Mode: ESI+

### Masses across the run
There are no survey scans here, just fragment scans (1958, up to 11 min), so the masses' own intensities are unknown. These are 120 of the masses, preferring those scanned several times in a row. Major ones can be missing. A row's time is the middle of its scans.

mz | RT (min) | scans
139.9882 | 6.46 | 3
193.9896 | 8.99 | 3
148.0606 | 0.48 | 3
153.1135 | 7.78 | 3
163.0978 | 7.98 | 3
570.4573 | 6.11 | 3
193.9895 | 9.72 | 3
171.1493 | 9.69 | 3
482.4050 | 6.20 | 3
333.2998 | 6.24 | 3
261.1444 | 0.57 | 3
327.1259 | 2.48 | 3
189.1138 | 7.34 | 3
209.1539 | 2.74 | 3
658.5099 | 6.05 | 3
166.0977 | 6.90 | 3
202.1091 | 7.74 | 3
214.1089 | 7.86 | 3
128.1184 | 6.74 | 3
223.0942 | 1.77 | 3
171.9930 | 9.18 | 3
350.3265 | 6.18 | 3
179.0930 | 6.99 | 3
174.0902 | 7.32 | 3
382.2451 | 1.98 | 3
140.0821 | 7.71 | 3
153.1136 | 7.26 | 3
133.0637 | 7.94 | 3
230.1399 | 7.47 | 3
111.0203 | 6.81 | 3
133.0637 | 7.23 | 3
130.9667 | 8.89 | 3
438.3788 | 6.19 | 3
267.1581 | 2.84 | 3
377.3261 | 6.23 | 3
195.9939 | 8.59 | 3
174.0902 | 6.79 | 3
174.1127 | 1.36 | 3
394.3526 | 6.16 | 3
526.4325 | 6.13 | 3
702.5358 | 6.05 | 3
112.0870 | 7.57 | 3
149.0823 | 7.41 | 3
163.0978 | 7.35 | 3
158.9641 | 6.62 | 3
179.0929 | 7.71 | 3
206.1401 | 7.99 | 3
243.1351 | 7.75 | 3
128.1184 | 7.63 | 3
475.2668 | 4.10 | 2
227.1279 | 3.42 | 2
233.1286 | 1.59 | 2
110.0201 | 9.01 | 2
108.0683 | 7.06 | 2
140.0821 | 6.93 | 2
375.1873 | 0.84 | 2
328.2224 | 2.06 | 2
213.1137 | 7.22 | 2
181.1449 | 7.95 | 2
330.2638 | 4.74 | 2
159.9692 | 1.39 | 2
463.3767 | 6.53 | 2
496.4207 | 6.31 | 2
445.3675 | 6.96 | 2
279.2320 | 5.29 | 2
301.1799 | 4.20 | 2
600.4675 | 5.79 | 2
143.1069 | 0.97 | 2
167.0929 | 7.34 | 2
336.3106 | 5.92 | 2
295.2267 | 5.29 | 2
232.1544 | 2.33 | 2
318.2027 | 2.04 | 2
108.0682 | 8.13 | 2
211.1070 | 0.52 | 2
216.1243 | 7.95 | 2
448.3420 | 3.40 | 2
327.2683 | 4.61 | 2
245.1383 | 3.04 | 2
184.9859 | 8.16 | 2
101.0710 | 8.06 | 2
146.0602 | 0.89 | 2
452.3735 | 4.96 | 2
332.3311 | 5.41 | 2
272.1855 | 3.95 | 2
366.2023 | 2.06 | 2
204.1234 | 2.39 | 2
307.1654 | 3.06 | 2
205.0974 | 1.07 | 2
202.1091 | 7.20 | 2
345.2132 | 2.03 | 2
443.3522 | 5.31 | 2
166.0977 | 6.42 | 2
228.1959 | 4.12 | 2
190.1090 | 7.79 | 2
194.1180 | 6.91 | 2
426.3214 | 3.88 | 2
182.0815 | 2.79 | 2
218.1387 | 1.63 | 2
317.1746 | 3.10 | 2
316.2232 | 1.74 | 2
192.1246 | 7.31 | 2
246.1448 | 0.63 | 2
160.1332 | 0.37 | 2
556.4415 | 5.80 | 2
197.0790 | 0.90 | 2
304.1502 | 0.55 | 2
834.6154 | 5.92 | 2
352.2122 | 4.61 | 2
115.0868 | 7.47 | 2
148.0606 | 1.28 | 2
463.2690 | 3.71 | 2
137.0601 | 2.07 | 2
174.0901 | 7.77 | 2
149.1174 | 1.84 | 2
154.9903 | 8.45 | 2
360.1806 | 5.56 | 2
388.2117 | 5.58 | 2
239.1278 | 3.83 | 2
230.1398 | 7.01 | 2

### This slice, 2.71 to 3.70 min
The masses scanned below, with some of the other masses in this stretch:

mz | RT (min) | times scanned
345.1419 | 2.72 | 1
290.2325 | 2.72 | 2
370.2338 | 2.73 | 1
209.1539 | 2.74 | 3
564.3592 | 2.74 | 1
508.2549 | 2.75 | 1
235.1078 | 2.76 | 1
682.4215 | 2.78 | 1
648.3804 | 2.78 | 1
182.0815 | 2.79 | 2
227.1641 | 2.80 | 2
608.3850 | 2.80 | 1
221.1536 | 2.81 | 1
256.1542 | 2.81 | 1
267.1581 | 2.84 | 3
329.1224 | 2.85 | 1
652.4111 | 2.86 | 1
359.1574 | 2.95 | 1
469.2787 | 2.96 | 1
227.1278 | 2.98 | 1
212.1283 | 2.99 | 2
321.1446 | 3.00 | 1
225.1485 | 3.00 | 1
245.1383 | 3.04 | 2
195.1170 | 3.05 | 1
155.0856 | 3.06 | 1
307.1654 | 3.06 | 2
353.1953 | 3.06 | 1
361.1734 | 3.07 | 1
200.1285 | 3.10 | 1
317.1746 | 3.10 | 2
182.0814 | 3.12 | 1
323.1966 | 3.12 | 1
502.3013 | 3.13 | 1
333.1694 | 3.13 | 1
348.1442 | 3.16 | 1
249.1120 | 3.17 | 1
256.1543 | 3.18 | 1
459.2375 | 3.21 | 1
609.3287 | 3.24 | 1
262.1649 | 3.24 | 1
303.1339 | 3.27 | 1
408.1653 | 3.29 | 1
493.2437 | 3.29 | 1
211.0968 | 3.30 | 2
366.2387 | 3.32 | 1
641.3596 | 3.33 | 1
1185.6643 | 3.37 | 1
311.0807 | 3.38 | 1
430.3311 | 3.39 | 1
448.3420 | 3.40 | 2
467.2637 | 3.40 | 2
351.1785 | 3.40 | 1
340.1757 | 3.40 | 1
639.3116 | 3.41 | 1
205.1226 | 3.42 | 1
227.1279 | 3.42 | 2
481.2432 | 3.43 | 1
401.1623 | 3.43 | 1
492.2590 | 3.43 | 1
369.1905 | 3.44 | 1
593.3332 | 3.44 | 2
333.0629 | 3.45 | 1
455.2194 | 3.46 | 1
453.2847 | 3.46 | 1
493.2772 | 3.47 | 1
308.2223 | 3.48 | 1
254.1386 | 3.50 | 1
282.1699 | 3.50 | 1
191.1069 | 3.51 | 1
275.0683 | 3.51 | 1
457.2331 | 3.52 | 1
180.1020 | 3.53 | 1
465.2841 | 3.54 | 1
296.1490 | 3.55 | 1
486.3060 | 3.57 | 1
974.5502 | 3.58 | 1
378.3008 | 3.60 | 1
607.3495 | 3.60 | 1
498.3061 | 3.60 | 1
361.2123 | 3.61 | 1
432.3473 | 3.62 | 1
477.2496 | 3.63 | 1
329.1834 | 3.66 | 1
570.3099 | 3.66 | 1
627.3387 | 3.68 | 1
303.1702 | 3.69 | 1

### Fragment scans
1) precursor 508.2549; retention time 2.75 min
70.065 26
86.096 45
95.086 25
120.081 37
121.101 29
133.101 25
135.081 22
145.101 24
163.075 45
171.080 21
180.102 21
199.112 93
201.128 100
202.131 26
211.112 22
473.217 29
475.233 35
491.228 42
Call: Ion formula probably C26H38NO9+. Confidence 0.53.
Fragment ions:
95.086: C7H11+
121.101: C9H13+
133.101: C10H13+
135.081: C9H11O+
145.101: C11H13+
163.075: C10H11O2+
171.080: C12H11O+
180.102: C10H14NO2+
199.112: C14H15O+
201.128: C14H17O+
211.112: C15H15O+
473.217: C26H33O8+ loss of H2O + NH3
491.228: C26H35O9+ loss of NH3

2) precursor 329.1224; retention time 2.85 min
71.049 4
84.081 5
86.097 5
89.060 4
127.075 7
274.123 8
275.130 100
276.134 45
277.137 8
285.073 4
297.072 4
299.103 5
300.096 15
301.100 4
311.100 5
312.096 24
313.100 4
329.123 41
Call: Neutral losses: NH3 to 312.096. Fragments with one fitting formula: 127.075 C7H11O2+. Formula: undetermined. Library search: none.

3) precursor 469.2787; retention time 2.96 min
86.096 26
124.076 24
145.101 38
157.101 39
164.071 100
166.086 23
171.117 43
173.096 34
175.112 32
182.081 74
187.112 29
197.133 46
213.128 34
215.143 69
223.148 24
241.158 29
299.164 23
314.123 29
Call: Fragments with one fitting formula: 171.117 C13H15+, 157.101 C12H13+, 145.101 C11H13+, 124.076 C7H10NO+, 86.096 C5H12N+. Possible markers: 86.096 (leucine or isoleucine immonium). Formula: undetermined. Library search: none.

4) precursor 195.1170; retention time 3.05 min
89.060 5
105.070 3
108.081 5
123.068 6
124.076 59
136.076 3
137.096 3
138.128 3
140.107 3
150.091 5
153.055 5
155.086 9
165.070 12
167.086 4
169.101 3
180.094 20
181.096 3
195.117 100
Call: Ion formula probably C15H15+. A better scan would help confirm this.

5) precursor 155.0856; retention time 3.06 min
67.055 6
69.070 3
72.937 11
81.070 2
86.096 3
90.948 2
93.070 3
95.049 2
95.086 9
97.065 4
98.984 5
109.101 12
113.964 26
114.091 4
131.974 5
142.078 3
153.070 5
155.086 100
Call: Formula: undetermined. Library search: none.

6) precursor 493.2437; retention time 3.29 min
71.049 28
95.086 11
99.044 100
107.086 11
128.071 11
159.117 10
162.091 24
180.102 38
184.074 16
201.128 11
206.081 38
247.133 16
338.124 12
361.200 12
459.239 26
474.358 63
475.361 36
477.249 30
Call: Fragments with one fitting formula: 159.117 C12H15+, 128.071 C6H10NO2+, 107.086 C8H11+, 99.044 C5H7O2+, 95.086 C7H11+, 71.049 C4H7O+. Formula: undetermined. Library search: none.

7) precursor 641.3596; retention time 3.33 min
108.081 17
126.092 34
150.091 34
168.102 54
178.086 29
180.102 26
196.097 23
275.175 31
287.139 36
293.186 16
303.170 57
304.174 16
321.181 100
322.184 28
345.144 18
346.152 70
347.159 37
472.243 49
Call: The ion at 321.181 would be the monomer if this is a proton-bound dimer. Fragments with one fitting formula: 150.091 C9H12NO+, 126.092 C7H12NO+, 108.081 C7H10N+. Formula: undetermined. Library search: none.

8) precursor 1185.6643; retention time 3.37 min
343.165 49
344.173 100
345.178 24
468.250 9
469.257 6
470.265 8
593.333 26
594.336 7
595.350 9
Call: Ion C66H89N8O12+, likely [2M+H]+ of C33H44N4O6; structure open. This ion alone may not settle the call. Confidence 0.77.
Fragment ions:
343.165: C19H23N2O4+
344.173: C17H22N5O3+
469.257: C24H33N6O4+
470.265: C26H36N3O5+

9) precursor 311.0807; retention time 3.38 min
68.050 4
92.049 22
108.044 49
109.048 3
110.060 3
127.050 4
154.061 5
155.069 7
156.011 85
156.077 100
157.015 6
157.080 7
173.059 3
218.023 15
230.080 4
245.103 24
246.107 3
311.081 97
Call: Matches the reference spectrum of Sulfadimethoxine. Formula C12H14N4O4S, ion [M+H]+, structure COc1cc(NS(=O)(=O)c2ccc(N)cc2)nc(OC)n1. Could also be Sulfadoxine (COc1ncnc(NS(=O)(=O)c2ccc(N)cc2)c1OC).
Fragment ions:
92.049: C6H6N+
108.044: C6H6NO+
110.060: C6H8NO+
127.050: C5H7N2O2+
154.061: C6H8N3O2+
156.011: C6H6NO2S+
156.077: C6H10N3O2+
218.023: C6H8N3O4S+ loss of C6H7N
245.103: C12H13N4O2+ loss of H2O2S
311.081: C12H15N4O4S+ (precursor)

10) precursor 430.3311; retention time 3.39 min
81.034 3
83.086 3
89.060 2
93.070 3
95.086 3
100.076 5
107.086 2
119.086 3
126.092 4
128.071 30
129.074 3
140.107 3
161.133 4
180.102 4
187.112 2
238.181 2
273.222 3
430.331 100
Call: Composition C27H44NO3+; not identified further. A better scan would help confirm this. Confidence 0.95.
Fragment ions:
81.034: C5H5O+
83.086: C6H11+
93.070: C7H9+
95.086: C7H11+
100.076: C5H10NO+
107.086: C8H11+
119.086: C9H11+
126.092: C7H12NO+
128.071: C6H10NO2+
140.107: C8H14NO+
161.133: C12H17+
180.102: C10H14NO2+
187.112: C13H15O+
238.181: C14H24NO2+
273.222: C19H29O+
430.331: C27H44NO3+ (precursor)

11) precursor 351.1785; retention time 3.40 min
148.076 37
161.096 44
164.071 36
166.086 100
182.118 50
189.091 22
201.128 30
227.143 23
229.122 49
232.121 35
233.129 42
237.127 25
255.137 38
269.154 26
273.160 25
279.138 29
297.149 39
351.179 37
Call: Ion formula probably C17H28NaO6+. A better scan would help confirm this.

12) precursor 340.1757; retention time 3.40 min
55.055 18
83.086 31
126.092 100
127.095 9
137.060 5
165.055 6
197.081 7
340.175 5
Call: Ion formula probably C17H26NO6+. Confidence 0.86.
Fragment ions:
55.055: C4H7+
83.086: C6H11+
126.092: C7H12NO+
137.060: C8H9O2+
165.055: C9H9O3+
197.081: C10H13O4+
340.175: C17H26NO6+ (precursor)

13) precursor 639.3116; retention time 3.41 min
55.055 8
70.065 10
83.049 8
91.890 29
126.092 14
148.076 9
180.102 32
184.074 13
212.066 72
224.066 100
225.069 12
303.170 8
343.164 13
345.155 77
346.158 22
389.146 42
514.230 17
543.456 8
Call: Fragments with one fitting formula: 126.092 C7H12NO+, 83.049 C5H7O+, 70.065 C4H8N+, 55.055 C4H7+. Formula: undetermined. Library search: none.

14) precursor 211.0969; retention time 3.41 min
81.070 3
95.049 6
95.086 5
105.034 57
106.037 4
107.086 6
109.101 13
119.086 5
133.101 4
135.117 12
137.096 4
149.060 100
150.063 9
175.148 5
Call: Tentatively 2-(2-Hydroxyethoxy)ethyl benzoate, O=C(OCCOCCO)c1ccccc1 (C11H14O4, [M+H]+). Confidence 0.65. Class: Benzene and substituted derivatives.
Chance of each structure for C11H14O4 [M+H]+:
2-(2-Hydroxyethoxy)ethyl benzoate, O=C(OCCOCCO)c1ccccc1 (0.65)
other (0.35)
Fragment ions:
95.049: C6H7O+
95.086: C7H11+
105.034: C7H5O+
107.086: C8H11+
109.101: C8H13+
119.086: C9H11+ loss of C2H4O4
133.101: C10H13+ loss of CH2O4
149.060: C9H9O2+ loss of C2H6O2

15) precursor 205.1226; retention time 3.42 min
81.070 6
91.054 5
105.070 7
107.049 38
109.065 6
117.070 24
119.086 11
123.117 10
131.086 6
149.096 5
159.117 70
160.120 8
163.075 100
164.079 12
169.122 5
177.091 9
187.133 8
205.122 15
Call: [M+H-H2O]+ of C13H18O3; probably 2-Hydroxyibuprofen, CC(C(=O)O)c1ccc(CC(C)(C)O)cc1 or a near isomer. Confidence 0.80.
Chance of each structure for C13H18O3 [M+H-H2O]+:
2-Hydroxyibuprofen, CC(C(=O)O)c1ccc(CC(C)(C)O)cc1 (0.45)
1-Hydroxyibuprofen, CC(C(=O)O)c1ccc(C(O)C(C)C)cc1 (0.03)
other (0.52)
Fragment ions:
81.070: C6H9+
91.054: C7H7+
105.070: C8H9+
107.049: C7H7O+ loss of C6H10O
109.065: C7H9O+ loss of C6H8O
117.070: C9H9+ loss of C4H8O2
119.086: C9H11+ loss of C4H6O2
123.117: C9H15+ loss of C4H2O2
131.086: C10H11+ loss of C3H6O2
149.096: C10H13O+ loss of C3H4O
159.117: C12H15+ loss of CH2O2
163.075: C10H11O2+ loss of C3H6
177.091: C11H13O2+ loss of C2H4
205.122: C13H17O2+ (precursor)

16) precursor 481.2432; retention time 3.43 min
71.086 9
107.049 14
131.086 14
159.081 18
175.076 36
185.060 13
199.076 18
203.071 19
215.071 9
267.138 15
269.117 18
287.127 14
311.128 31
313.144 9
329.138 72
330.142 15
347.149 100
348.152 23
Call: Fragments with one fitting formula: 131.086 C10H11+, 107.049 C7H7O+, 71.086 C5H11+. Formula: undetermined. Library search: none.

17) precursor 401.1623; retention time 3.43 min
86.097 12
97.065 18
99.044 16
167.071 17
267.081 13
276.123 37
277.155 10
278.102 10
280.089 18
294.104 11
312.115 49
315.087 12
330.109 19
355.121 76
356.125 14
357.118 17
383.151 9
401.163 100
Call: Ion C22H26ClN2O3+, likely [M+H]+ of C22H25ClN2O3; structure open. Confidence 0.74.
Chance of each structure for C22H25ClN2O3 [M+H]+:
CCOC(=O)N1CCC(C2(O)c3ccc(Cl)cc3CCc3cccnc32)CC1 (0.39)
CCOC(=O)N1CCC(C2c3ccc(Cl)cc3CC(O)c3cccnc32)CC1 (0.03)
CCOC(=O)N1CCC(O)(C2c3ccc(Cl)cc3CCc3cccnc32)CC1 (0.03)
other (0.55)
Fragment ions:
86.097: C5H12N+
97.065: C6H9O+
99.044: C5H7O2+
167.071: C9H11O3+
267.081: C17H14ClN+•
277.155: C15H21N2O3+
280.089: C18H15ClN+
294.104: C19H17ClN+
312.115: C19H19ClNO+ loss of C3H7NO2
355.121: C20H20ClN2O2+ loss of C2H6O
401.163: C22H26ClN2O3+ (precursor)

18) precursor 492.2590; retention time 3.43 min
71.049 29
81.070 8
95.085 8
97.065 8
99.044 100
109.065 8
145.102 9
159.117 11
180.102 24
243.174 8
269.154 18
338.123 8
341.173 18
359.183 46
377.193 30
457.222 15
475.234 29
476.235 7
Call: Ion formula probably C26H38NO8+. Confidence 0.53.
Fragment ions:
71.049: C4H7O+
81.070: C6H9+
95.085: C7H11+
97.065: C6H9O+
99.044: C5H7O2+
109.065: C7H9O+
145.102: C11H13+
159.117: C12H15+
180.102: C10H14NO2+
243.174: C17H23O+
269.154: C18H21O2+
338.123: C16H20NO7+
457.222: C26H33O7+ loss of H2O + NH3
475.234: C26H35O8+ loss of NH3

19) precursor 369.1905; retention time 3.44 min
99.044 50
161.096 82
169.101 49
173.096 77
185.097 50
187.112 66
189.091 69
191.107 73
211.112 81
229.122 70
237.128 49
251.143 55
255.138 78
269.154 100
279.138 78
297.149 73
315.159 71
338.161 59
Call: Ion formula probably C19H29O7+. Confidence 0.53.
Fragment ions:
99.044: C5H7O2+
161.096: C11H13O+
169.101: C13H13+
173.096: C12H13O+
185.097: C13H13O+
187.112: C13H15O+
189.091: C12H13O2+
191.107: C12H15O2+
237.128: C17H17O+
251.143: C18H19O+
255.138: C17H19O2+
269.154: C18H21O2+
279.138: C19H19O2+
297.149: C19H21O3+
315.159: C19H23O4+ loss of 3 H2O

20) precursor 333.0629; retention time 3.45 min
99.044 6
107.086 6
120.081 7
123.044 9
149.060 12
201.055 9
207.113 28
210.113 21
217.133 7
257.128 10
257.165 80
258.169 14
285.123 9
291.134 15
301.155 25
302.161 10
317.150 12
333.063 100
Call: Comes out with scan 9, and the two masses fit one molecule, C12H14N4O4S, as [M+H]+ there and [M+Na]+ here. So this ion is probably C12H14N4NaO4S+.

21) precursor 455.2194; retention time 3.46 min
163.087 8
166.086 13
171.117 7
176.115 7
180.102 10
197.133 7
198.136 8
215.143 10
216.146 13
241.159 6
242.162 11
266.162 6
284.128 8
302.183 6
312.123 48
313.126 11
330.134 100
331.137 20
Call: Ion formula probably C25H31N2O6+. Confidence 0.51.
Fragment ions:
163.087: C9H11N2O+
166.086: C9H12NO2+
171.117: C13H15+
180.102: C10H14NO2+
197.133: C15H17+
215.143: C15H19O+
241.159: C17H21O+
284.128: C17H18NO3+
312.123: C18H18NO4+
330.134: C18H20NO5+

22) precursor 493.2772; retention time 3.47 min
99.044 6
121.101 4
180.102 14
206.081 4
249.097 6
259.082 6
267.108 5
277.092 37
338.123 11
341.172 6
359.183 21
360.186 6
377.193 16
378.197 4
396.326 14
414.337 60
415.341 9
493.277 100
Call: Ion formula probably C25H42NaO8+.

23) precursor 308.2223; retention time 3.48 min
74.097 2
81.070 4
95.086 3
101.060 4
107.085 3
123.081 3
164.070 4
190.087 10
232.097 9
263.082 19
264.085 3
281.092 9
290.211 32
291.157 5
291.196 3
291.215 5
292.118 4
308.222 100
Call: Composition C18H30NO3+; not identified further.

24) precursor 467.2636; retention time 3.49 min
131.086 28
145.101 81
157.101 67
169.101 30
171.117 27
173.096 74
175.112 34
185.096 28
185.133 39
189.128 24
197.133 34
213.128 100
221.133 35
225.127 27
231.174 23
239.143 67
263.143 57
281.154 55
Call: Ion formula probably C25H39O8+. Confidence 0.70.
Fragment ions:
131.086: C10H11+
145.101: C11H13+
157.101: C12H13+
169.101: C13H13+
171.117: C13H15+
173.096: C12H13O+
175.112: C12H15O+
185.096: C13H13O+
185.133: C14H17+
189.128: C13H17O+
197.133: C15H17+
213.128: C15H17O+
221.133: C17H17+
225.127: C16H17O+
231.174: C16H23O+
239.143: C17H19O+

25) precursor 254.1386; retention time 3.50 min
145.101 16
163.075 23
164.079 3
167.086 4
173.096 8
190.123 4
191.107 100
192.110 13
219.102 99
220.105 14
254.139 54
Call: Ibuprofen carboxy acid, CC(Cc1ccc(C(C)C(=O)O)cc1)C(=O)O; C13H16O4, [M+NH4]+. No standard was run. Confidence 0.92. Class: Phenylpropanoic acids.
Chance of each structure for C13H16O4 [M+NH4]+:
Ibuprofen carboxy acid, CC(Cc1ccc(C(C)C(=O)O)cc1)C(=O)O (0.92)
other (0.08)
Fragment ions:
145.101: C11H13+
163.075: C10H11O2+ loss of C3H9NO2
173.096: C12H13O+
191.107: C12H15O2+ loss of CH5NO2
219.102: C13H15O3+ loss of H2O + NH3
254.139: C13H20NO4+ (precursor)

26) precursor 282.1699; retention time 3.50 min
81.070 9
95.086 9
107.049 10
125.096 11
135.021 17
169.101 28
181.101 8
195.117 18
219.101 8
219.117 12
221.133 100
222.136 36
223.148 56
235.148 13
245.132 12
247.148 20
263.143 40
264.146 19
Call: Composition C15H24NO4+; not identified further. A better scan would help confirm this. Much of the strong signal is not assigned to this ion.

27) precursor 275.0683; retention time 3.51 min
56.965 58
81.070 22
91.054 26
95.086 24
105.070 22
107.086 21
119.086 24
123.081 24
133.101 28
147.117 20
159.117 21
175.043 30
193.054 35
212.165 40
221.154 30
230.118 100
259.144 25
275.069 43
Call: Comes out with scan 25, and together they fit one molecule, C13H16O4, as [M+NH4]+ there and [M+K]+ here. That would make the ion C13H16KO4+.

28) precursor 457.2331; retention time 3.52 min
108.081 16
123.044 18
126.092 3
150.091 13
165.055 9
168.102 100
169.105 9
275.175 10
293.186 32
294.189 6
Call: Ranked ion formulas (unconfirmed): C25H33N2O6+, score 0.62. If right, neutral C25H32N2O6, [M+H]+. If C25H33N2O6+: fragments: 293.186 C16H25N2O3+, 275.175 C16H23N2O2+, 168.102 C9H14NO2+, 165.055 C9H9O3+, 150.091 C9H12NO+, 123.044 C7H7O2+, 108.081 C7H10N+. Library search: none.

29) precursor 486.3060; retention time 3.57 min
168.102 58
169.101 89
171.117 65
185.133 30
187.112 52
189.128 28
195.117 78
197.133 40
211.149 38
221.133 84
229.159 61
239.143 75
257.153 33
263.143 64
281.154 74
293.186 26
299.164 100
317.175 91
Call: Composition C25H44NO8+; not identified further. Confidence 0.98.
Fragment ions:
168.102: C9H14NO2+
169.101: C13H13+
171.117: C13H15+
185.133: C14H17+
187.112: C13H15O+
189.128: C13H17O+
195.117: C15H15+
197.133: C15H17+
211.149: C16H19+
221.133: C17H17+
229.159: C16H21O+
239.143: C17H19O+
257.153: C17H21O2+
263.143: C19H19O+

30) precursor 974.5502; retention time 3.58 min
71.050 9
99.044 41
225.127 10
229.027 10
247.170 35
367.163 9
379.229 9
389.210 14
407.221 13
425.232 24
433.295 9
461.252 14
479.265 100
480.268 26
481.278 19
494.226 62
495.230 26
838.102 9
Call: Fragments with one fitting formula: 99.044 C5H7O2+, 71.050 C4H7O+. Formula: undetermined. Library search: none.

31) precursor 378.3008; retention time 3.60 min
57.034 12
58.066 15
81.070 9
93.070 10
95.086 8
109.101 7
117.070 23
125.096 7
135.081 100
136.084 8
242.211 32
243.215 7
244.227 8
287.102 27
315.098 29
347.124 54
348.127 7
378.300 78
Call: Ion formula probably C23H40NO3+. Confidence 0.76.
Fragment ions:
57.034: C3H5O+
58.066: C3H8N+
81.070: C6H9+
93.070: C7H9+
95.086: C7H11+
109.101: C8H13+
117.070: C9H9+
125.096: C8H13O+
135.081: C9H11O+
242.211: C14H28NO2+
244.227: C14H30NO2+
378.300: C23H40NO3+ (precursor)

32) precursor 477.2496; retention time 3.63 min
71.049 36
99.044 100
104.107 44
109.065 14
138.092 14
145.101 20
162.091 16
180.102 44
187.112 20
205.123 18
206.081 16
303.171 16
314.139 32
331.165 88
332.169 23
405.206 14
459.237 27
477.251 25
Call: Ion formula probably C27H33N4O4+. Confidence 0.53.
Fragment ions:
71.049: C4H7O+
99.044: C5H7O2+
104.107: C5H14NO+
109.065: C7H9O+
138.092: C8H12NO+
145.101: C11H13+
162.091: C10H12NO+
180.102: C10H14NO2+
187.112: C13H15O+
205.123: C13H17O2+
206.081: C11H12NO3+
303.171: C17H23N2O3+
314.139: C18H20NO4+
331.165: C18H23N2O4+
477.251: C27H33N4O4+ (precursor)

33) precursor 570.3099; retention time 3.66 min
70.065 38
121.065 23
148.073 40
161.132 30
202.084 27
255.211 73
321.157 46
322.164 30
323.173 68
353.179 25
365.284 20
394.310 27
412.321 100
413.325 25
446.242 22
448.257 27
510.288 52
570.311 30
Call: Ion C29H48NO8S+, likely [M+H]+ of C29H47NO8S; structure open. A better scan would help confirm this. Confidence 0.86.
Fragment ions:
70.065: C4H8N+
121.065: C8H9O+
161.132: C12H17+
255.211: C19H27+
321.157: C17H23NO5+•
323.173: C17H25NO5+•
353.179: C19H29O4S+
365.284: C26H37O+
394.310: C27H40NO+
412.321: C27H42NO2+
510.288: C27H44NO6S+ loss of C2H4O2
570.311: C29H48NO8S+ (precursor)

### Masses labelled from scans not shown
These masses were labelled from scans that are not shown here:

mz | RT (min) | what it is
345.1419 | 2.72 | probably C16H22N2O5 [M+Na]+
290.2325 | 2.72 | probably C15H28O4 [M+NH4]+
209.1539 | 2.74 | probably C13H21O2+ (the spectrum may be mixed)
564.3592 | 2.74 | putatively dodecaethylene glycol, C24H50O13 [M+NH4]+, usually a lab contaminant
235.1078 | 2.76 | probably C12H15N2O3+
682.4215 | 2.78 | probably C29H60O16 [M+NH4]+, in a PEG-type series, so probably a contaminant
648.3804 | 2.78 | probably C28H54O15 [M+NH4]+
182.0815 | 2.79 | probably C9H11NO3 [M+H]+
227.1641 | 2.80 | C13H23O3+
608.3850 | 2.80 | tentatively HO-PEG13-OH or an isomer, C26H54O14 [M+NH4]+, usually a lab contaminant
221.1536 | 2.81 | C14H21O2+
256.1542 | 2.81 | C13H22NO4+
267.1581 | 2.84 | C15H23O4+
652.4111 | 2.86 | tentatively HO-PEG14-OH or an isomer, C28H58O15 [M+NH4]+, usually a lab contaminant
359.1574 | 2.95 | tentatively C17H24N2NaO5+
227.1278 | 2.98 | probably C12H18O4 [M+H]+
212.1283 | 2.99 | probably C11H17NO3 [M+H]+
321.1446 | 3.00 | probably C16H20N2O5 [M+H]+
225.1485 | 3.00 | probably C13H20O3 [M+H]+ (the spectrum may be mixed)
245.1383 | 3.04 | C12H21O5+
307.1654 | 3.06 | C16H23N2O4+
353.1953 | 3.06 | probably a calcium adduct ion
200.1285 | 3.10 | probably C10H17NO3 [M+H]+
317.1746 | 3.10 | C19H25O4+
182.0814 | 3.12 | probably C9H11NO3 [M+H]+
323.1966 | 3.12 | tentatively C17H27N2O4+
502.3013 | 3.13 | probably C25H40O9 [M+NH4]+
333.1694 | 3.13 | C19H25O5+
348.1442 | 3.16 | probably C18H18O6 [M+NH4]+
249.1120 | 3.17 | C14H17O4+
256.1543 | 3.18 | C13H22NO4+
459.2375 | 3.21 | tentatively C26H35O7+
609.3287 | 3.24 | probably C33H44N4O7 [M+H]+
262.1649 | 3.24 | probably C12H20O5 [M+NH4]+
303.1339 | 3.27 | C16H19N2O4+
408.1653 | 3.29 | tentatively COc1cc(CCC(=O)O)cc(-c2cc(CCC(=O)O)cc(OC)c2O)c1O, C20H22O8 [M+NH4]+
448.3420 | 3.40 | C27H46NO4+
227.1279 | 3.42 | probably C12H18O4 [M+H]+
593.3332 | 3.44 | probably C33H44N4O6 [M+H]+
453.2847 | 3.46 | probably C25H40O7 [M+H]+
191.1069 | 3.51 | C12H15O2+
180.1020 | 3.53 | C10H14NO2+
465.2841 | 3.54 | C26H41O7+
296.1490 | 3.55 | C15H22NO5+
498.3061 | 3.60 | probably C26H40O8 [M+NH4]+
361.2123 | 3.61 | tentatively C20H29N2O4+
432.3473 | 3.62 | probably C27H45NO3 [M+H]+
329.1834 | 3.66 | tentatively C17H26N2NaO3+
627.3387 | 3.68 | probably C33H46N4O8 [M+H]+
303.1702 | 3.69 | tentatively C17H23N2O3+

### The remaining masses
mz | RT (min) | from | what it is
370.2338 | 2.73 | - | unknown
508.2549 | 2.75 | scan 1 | tentatively C26H38NO9+
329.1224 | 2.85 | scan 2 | unknown
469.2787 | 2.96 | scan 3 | unknown
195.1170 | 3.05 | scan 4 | tentatively C15H15+
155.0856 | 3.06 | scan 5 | unknown
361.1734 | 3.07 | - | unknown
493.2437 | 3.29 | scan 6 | unknown
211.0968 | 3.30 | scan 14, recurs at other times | tentatively 2-(2-Hydroxyethoxy)ethyl benzoate, C11H14O4 [M+H]+, usually a lab contaminant (perhaps background, or a peak's tail)
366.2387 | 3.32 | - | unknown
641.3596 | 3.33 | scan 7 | unknown
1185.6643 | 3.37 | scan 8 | probably C33H44N4O6 [2M+H]+
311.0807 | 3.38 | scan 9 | putatively Sulfadimethoxine or an isomer, C12H14N4O4S [M+H]+, often an added standard
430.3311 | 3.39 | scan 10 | probably C27H44NO3+
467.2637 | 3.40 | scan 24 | tentatively C25H39O8+
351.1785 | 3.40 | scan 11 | tentatively C17H28NaO6+
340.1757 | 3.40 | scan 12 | tentatively C17H26NO6+
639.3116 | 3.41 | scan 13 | unknown
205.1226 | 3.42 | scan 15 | likely 2-Hydroxyibuprofen or an isomer, C13H18O3 [M+H-H2O]+
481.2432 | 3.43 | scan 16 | unknown
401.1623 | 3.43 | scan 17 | probably C22H25ClN2O3 [M+H]+
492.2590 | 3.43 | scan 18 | tentatively C26H38NO8+
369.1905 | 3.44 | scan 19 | tentatively C19H29O7+
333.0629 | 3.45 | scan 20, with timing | probably [M+Na]+ of the molecule that gives 311.0807 (putatively Sulfadimethoxine or an isomer), often an added standard
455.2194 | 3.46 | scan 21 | tentatively C25H31N2O6+
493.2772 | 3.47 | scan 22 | tentatively C25H42NaO8+
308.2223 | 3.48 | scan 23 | probably C18H30NO3+
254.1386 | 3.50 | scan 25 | Ibuprofen carboxy acid, C13H16O4 [M+NH4]+
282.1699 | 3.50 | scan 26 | probably C15H24NO4+ (the spectrum may be mixed)
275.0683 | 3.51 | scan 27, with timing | probably [M+K]+ of the molecule that gives 254.1386 (Ibuprofen carboxy acid)
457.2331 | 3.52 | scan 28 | unknown
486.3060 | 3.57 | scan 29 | C25H44NO8+
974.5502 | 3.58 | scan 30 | unknown
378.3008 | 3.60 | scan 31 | tentatively C23H40NO3+
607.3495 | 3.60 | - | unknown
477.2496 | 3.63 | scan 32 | tentatively C27H33N4O4+
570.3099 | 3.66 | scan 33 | probably C29H47NO8S [M+H]+

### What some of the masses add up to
- At 3.38 min, 2 masses probably come from one molecule, putatively Sulfadimethoxine or an isomer (C12H14N4O4S), often an added standard: 311.0807 [M+H]+ and 333.0629 [M+Na]+.
- At 3.50 min, 2 masses probably come from one molecule, Ibuprofen carboxy acid (C13H16O4): 254.1386 [M+NH4]+ and 275.0683 [M+K]+.